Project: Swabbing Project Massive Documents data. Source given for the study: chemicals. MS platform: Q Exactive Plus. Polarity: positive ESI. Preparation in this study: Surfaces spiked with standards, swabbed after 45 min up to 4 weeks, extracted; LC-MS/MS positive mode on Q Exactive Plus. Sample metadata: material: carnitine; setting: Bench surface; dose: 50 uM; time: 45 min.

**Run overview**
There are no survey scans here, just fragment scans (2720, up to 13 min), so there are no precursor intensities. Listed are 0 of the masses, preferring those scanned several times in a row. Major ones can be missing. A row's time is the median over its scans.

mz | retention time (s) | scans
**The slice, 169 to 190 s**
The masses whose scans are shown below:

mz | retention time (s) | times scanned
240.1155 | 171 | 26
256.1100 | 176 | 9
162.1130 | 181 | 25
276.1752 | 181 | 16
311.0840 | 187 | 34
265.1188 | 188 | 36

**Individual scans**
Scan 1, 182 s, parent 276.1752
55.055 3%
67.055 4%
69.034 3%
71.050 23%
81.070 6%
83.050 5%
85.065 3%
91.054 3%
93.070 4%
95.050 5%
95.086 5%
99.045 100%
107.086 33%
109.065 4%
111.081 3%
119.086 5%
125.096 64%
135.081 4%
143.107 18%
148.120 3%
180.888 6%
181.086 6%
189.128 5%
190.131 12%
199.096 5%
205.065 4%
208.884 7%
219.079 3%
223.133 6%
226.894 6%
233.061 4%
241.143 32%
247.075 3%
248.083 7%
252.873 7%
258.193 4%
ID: Tentative composition C20H22N+. The call may need more than this one scan. Some main peaks are unassigned, so the spectrum may be mixed.

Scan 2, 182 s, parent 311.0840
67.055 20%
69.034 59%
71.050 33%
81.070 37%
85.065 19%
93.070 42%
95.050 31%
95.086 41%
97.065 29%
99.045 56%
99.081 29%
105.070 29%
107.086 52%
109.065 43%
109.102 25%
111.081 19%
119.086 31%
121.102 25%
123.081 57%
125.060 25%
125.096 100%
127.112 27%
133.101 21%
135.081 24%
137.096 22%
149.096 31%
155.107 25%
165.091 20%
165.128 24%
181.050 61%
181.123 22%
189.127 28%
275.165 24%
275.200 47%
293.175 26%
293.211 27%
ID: By mass alone: 119.086 C9H11+, 109.102 C8H13+, 107.086 C8H11+, 105.070 C8H9+, 95.086 C7H11+, 93.070 C7H9+, 85.065 C5H9O+, 81.070 C6H9+, 71.050 C4H7O+, 69.034 C4H5O+, 67.055 C5H7+.

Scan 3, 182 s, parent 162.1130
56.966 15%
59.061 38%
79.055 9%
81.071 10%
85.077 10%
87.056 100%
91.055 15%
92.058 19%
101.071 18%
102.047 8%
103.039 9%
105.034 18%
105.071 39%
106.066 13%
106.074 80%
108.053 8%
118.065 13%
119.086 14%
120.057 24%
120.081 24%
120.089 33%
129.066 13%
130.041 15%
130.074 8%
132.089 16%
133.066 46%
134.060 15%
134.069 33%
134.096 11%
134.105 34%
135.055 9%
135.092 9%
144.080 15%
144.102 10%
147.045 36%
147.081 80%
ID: Composition C7H16NO3+; not identified further. Some main peaks are unassigned, so the spectrum may be mixed.

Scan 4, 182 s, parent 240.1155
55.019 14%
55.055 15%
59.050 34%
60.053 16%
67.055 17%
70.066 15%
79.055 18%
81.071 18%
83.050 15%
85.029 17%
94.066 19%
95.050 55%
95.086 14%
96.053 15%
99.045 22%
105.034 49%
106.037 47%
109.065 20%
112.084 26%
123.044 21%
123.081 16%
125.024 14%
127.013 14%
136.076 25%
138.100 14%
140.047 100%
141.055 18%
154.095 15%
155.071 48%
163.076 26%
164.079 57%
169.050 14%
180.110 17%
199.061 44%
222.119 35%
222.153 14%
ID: By mass alone: 95.086 C7H11+, 95.050 C6H7O+, 94.066 C6H8N+, 81.071 C6H9+, 79.055 C6H7+, 70.066 C4H8N+, 67.055 C5H7+, 59.050 C3H7O+, 55.055 C4H7+, 55.019 C3H3O+.

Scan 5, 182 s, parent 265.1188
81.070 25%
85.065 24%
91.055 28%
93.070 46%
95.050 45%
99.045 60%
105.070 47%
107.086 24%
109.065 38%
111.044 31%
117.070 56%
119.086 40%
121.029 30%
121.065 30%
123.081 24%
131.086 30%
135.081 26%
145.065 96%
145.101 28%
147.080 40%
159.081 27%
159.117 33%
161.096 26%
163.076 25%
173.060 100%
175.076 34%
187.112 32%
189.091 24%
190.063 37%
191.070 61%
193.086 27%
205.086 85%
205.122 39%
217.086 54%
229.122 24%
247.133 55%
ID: Tentative composition C13H17N2O4+. Estimated probability 0.60.
Peak formulas, by exact mass: 81.070: C6H9+ | 85.065: C5H9O+ | 91.055: C7H7+ | 93.070: C7H9+ | 95.050: C6H7O+ | 99.045: C5H7O2+ | 105.070: C8H9+ | 107.086: C8H11+ | 109.065: C7H9O+ | 111.044: C6H7O2+ | 117.070: C9H9+ | 119.086: C9H11+ | 121.029: C7H5O2+ | 121.065: C8H9O+ | 123.081: C8H11O+ | 131.086: C10H11+ | 135.081: C9H11O+ | 145.065: C10H9O+ | 145.101: C11H13+ | 147.080: C10H11O+ | 159.081: C11H11O+ | 159.117: C12H15+ | 161.096: C11H13O+ | 163.076: C10H11O2+ | 173.060: C11H9O2+ (loss of C2H8N2O2) | 175.076: C11H11O2+ (loss of C2H6N2O2) | 189.091: C12H13O2+ (loss of CH4N2O2) | 190.063: C11H10O3+• | 191.070: C11H11O3+ (loss of C2H6N2O) | 193.086: C11H13O3+ (loss of C2H4N2O) | 205.086: C12H13O3+ (loss of CH4N2O)

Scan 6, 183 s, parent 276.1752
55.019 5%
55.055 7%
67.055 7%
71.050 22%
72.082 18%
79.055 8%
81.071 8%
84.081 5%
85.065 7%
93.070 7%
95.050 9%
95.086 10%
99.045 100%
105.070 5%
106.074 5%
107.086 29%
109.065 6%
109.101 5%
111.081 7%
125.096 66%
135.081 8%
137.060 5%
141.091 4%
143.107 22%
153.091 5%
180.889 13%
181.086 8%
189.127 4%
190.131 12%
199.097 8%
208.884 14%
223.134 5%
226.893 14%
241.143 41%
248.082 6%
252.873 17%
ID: By mass alone: 95.086 C7H11+, 93.070 C7H9+, 81.071 C6H9+, 79.055 C6H7+, 72.082 C4H10N+, 71.050 C4H7O+, 67.055 C5H7+, 55.055 C4H7+, 55.019 C3H3O+.

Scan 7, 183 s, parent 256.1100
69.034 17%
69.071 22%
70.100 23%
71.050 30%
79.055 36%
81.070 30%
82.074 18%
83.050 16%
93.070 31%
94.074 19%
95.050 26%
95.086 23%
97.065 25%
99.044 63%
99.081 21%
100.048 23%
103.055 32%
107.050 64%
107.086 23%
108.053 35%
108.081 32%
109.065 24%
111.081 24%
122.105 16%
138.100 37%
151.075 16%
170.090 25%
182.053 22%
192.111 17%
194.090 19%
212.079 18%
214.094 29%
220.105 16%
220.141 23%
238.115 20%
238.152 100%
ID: By mass alone: 108.081 C7H10N+, 107.086 C8H11+, 103.055 C8H7+, 95.086 C7H11+, 93.070 C7H9+, 83.050 C5H7O+, 81.070 C6H9+, 79.055 C6H7+, 71.050 C4H7O+, 69.071 C5H9+, 69.034 C4H5O+.

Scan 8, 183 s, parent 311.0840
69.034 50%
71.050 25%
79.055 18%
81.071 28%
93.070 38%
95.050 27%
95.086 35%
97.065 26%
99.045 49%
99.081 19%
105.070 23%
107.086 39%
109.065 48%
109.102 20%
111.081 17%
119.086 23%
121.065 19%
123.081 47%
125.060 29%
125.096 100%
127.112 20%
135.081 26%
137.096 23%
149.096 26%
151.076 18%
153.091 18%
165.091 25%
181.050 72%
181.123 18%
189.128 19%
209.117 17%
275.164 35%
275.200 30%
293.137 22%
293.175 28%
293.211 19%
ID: By mass alone: 119.086 C9H11+, 109.102 C8H13+, 107.086 C8H11+, 105.070 C8H9+, 95.086 C7H11+, 95.050 C6H7O+, 93.070 C7H9+, 81.071 C6H9+, 79.055 C6H7+, 71.050 C4H7O+, 69.034 C4H5O+.

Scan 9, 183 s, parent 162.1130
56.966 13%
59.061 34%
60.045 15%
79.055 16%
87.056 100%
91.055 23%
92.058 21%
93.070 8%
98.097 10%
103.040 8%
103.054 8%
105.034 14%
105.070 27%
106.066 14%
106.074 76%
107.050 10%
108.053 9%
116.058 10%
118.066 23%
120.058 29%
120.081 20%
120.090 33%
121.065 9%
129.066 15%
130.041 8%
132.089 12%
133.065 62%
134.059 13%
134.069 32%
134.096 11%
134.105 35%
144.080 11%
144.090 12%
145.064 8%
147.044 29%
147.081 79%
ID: Composition C7H16NO3+; not identified further. Some main peaks are unassigned, so the spectrum may be mixed.

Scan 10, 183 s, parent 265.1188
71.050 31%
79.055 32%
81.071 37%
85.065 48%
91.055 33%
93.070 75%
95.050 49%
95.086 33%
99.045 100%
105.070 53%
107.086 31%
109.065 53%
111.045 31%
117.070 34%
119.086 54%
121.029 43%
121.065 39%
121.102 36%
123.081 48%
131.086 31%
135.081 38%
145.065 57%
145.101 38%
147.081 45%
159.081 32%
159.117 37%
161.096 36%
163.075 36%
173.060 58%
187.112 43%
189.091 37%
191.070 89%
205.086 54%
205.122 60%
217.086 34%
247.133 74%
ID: [M+H]+ of C13H16N2O4, probably Phenylacetylglutamine, NC(=O)CCC(NC(=O)Cc1ccccc1)C(=O)O. Estimated probability 0.73. Class: Carboxylic acids and derivatives. This scan alone may not settle the call.
Peak formulas, by exact mass: 71.050: C4H7O+ | 79.055: C6H7+ (*c1ccccc1) | 81.071: C6H9+ | 85.065: C5H9O+ | 91.055: C7H7+ benzyl/tropylium | 93.070: C7H9+ (*Cc1ccccc1) | 95.050: C6H7O+ | 95.086: C7H11+ | 99.045: C5H7O2+ | 105.070: C8H9+ | 107.086: C8H11+ | 109.065: C7H9O+ | 111.045: C6H7O2+ | 117.070: C9H9+ | 119.086: C9H11+ | 121.029: C7H5O2+ | 121.065: C8H9O+ (*C(=O)Cc1ccccc1) | 121.102: C9H13+ | 123.081: C8H11O+ | 131.086: C10H11+ | 135.081: C9H11O+ | 145.065: C10H9O+ | 145.101: C11H13+ | 147.081: C10H11O+ | 159.081: C11H11O+ | 159.117: C12H15+ | 161.096: C11H13O+ | 163.075: C10H11O2+ | 173.060: C11H9O2+ (loss of C2H8N2O2) | 189.091: C12H13O2+ (loss of CH4N2O2) | 191.070: C11H11O3+ (loss of C2H6N2O) | 205.086: C12H13O3+ (loss of CH4N2O)
Candidates for C13H16N2O4 [M+H]+, with the chance of each: Phenylacetylglutamine, NC(=O)CCC(NC(=O)Cc1ccccc1)C(=O)O (0.73) | other (0.27)

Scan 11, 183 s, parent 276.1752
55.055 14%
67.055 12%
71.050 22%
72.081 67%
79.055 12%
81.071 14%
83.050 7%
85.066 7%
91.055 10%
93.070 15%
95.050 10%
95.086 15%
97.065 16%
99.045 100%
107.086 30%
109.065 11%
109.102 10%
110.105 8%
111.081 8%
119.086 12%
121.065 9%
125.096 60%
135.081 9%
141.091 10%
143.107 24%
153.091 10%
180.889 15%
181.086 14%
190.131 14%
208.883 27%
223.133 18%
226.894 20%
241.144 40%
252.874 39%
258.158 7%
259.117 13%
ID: By mass alone: 119.086 C9H11+, 111.081 C7H11O+, 109.102 C8H13+, 95.086 C7H11+, 93.070 C7H9+, 91.055 C7H7+, 85.066 C5H9O+, 81.071 C6H9+, 79.055 C6H7+, 72.081 C4H10N+, 71.050 C4H7O+, 67.055 C5H7+, 55.055 C4H7+.

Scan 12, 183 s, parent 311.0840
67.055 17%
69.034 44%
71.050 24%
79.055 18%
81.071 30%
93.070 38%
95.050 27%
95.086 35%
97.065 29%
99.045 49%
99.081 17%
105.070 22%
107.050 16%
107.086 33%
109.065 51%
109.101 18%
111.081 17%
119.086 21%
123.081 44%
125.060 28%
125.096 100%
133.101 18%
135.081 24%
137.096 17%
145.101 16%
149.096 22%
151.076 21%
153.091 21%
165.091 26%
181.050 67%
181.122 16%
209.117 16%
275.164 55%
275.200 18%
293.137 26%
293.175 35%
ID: By mass alone: 145.101 C11H13+, 119.086 C9H11+, 109.101 C8H13+, 107.086 C8H11+, 105.070 C8H9+, 99.045 C5H7O2+, 95.086 C7H11+, 93.070 C7H9+, 81.071 C6H9+, 79.055 C6H7+, 71.050 C4H7O+, 69.034 C4H5O+, 67.055 C5H7+.

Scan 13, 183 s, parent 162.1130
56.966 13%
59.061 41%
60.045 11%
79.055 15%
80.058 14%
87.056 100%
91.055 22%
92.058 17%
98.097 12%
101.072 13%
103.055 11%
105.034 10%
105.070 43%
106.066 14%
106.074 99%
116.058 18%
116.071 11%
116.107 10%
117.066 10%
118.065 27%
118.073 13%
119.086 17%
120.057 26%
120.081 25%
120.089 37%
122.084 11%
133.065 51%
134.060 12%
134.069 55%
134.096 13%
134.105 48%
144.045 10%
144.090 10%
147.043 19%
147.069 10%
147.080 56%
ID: Composition C7H16NO3+; not identified further. Some main peaks are unassigned, so the spectrum may be mixed.

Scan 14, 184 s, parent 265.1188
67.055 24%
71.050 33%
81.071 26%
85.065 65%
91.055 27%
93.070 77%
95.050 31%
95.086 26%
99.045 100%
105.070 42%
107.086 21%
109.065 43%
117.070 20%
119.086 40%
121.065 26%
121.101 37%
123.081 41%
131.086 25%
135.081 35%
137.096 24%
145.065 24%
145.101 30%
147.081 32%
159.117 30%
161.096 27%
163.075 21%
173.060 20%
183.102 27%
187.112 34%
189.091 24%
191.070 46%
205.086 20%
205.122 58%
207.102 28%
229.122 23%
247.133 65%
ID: [M+H]+ of C13H16N2O4, probably Phenylacetylglutamine, NC(=O)CCC(NC(=O)Cc1ccccc1)C(=O)O. Estimated probability 0.75. Class: Carboxylic acids and derivatives. This scan alone may not settle the call.
Peak formulas, by exact mass: 67.055: C5H7+ | 71.050: C4H7O+ | 81.071: C6H9+ | 85.065: C5H9O+ | 91.055: C7H7+ benzyl/tropylium | 93.070: C7H9+ (*Cc1ccccc1) | 95.050: C6H7O+ | 95.086: C7H11+ | 99.045: C5H7O2+ | 105.070: C8H9+ | 107.086: C8H11+ | 109.065: C7H9O+ | 117.070: C9H9+ | 119.086: C9H11+ | 121.065: C8H9O+ (*C(=O)Cc1ccccc1) | 121.101: C9H13+ | 123.081: C8H11O+ | 131.086: C10H11+ | 135.081: C9H11O+ | 137.096: C9H13O+ | 145.065: C10H9O+ | 145.101: C11H13+ | 147.081: C10H11O+ | 159.117: C12H15+ | 161.096: C11H13O+ | 163.075: C10H11O2+ | 173.060: C11H9O2+ (loss of C2H8N2O2) | 183.102: C10H15O3+ (loss of C3H2N2O) | 189.091: C12H13O2+ (loss of CH4N2O2) | 191.070: C11H11O3+ (loss of C2H6N2O) | 205.086: C12H13O3+ (loss of CH4N2O) | 207.102: C12H15O3+ (loss of CH2N2O)
Candidates for C13H16N2O4 [M+H]+, with the chance of each: Phenylacetylglutamine, NC(=O)CCC(NC(=O)Cc1ccccc1)C(=O)O (0.75) | other (0.25)

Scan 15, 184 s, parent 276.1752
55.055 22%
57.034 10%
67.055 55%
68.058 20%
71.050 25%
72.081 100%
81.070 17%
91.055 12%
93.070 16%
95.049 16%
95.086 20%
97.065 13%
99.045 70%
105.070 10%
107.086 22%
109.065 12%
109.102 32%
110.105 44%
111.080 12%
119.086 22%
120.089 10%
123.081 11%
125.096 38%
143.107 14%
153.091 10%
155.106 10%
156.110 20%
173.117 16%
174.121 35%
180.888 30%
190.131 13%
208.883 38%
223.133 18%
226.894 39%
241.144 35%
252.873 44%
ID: Tentative composition C20H22N+. The call may need more than this one scan. Some main peaks are unassigned, so the spectrum may be mixed.

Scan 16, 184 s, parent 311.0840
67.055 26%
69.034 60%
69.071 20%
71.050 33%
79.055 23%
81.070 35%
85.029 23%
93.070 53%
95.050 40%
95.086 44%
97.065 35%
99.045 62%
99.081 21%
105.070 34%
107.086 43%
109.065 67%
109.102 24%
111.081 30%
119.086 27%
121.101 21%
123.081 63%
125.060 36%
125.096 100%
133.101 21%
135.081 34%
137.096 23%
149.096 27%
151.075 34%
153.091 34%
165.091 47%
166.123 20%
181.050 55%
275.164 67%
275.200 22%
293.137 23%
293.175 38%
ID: By mass alone: 119.086 C9H11+, 109.102 C8H13+, 107.086 C8H11+, 105.070 C8H9+, 95.086 C7H11+, 93.070 C7H9+, 85.029 C4H5O2+, 81.070 C6H9+, 79.055 C6H7+, 71.050 C4H7O+, 69.071 C5H9+, 69.034 C4H5O+, 67.055 C5H7+.

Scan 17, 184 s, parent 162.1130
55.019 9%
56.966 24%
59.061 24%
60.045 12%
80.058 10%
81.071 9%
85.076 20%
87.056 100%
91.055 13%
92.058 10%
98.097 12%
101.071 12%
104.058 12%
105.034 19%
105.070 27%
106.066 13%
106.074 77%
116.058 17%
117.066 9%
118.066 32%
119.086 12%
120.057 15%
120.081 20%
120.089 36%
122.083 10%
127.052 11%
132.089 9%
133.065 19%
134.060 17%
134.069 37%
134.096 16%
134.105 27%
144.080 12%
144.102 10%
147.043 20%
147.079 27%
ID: Tentative composition C7H16NO3+. Some main peaks are unassigned, so the spectrum may be mixed.

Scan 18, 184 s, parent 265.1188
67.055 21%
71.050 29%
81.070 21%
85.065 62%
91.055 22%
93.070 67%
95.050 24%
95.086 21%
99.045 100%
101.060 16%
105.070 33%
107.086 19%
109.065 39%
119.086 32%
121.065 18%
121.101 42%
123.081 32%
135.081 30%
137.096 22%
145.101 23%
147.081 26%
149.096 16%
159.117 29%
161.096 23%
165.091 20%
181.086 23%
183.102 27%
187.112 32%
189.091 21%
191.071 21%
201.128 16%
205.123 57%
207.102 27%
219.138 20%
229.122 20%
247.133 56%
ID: [M+H]+ of C13H16N2O4, probably Phenylacetylglutamine, NC(=O)CCC(NC(=O)Cc1ccccc1)C(=O)O. Estimated probability 0.75. Class: Carboxylic acids and derivatives. This scan alone may not settle the call.
Peak formulas, by exact mass: 67.055: C5H7+ | 71.050: C4H7O+ | 81.070: C6H9+ | 85.065: C5H9O+ | 91.055: C7H7+ benzyl/tropylium | 93.070: C7H9+ (*Cc1ccccc1) | 95.050: C6H7O+ | 95.086: C7H11+ | 99.045: C5H7O2+ | 101.060: C5H9O2+ | 105.070: C8H9+ | 107.086: C8H11+ | 109.065: C7H9O+ | 119.086: C9H11+ | 121.065: C8H9O+ (*C(=O)Cc1ccccc1) | 121.101: C9H13+ | 123.081: C8H11O+ | 135.081: C9H11O+ | 137.096: C9H13O+ | 145.101: C11H13+ | 147.081: C10H11O+ | 149.096: C10H13O+ | 159.117: C12H15+ | 161.096: C11H13O+ | 165.091: C10H13O2+ | 181.086: C10H13O3+ (loss of C3H4N2O) | 183.102: C10H15O3+ (loss of C3H2N2O) | 189.091: C12H13O2+ (loss of CH4N2O2) | 191.071: C11H11O3+ (loss of C2H6N2O) | 207.102: C12H15O3+ (loss of CH2N2O)
Candidates for C13H16N2O4 [M+H]+, with the chance of each: Phenylacetylglutamine, NC(=O)CCC(NC(=O)Cc1ccccc1)C(=O)O (0.75) | other (0.25)

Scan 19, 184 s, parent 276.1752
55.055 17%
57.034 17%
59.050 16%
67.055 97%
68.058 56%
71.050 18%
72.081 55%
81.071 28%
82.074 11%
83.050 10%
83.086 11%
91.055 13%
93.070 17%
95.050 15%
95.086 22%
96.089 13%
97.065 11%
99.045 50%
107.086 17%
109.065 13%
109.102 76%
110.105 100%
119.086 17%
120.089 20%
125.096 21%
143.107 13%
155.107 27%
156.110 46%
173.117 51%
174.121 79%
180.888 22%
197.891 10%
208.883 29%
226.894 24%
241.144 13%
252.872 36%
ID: Tentative composition C20H22N+. The call may need more than this one scan. Some main peaks are unassigned, so the spectrum may be mixed.

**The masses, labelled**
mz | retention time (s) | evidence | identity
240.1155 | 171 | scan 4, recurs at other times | unknown (perhaps background, or a peak's tail)
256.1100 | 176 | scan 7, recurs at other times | unknown (perhaps background, or a peak's tail)
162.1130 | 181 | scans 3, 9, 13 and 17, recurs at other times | probably C7H16NO3+ (the spectrum may be mixed) (perhaps background, or a peak's tail)
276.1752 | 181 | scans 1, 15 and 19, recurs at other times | tentatively C20H22N+ (the spectrum may be mixed) (perhaps background, or a peak's tail)
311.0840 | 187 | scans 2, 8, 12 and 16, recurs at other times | unknown (perhaps background, or a peak's tail)
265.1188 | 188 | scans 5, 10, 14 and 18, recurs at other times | likely Phenylacetylglutamine, C13H16N2O4 [M+H]+ (perhaps background, or a peak's tail)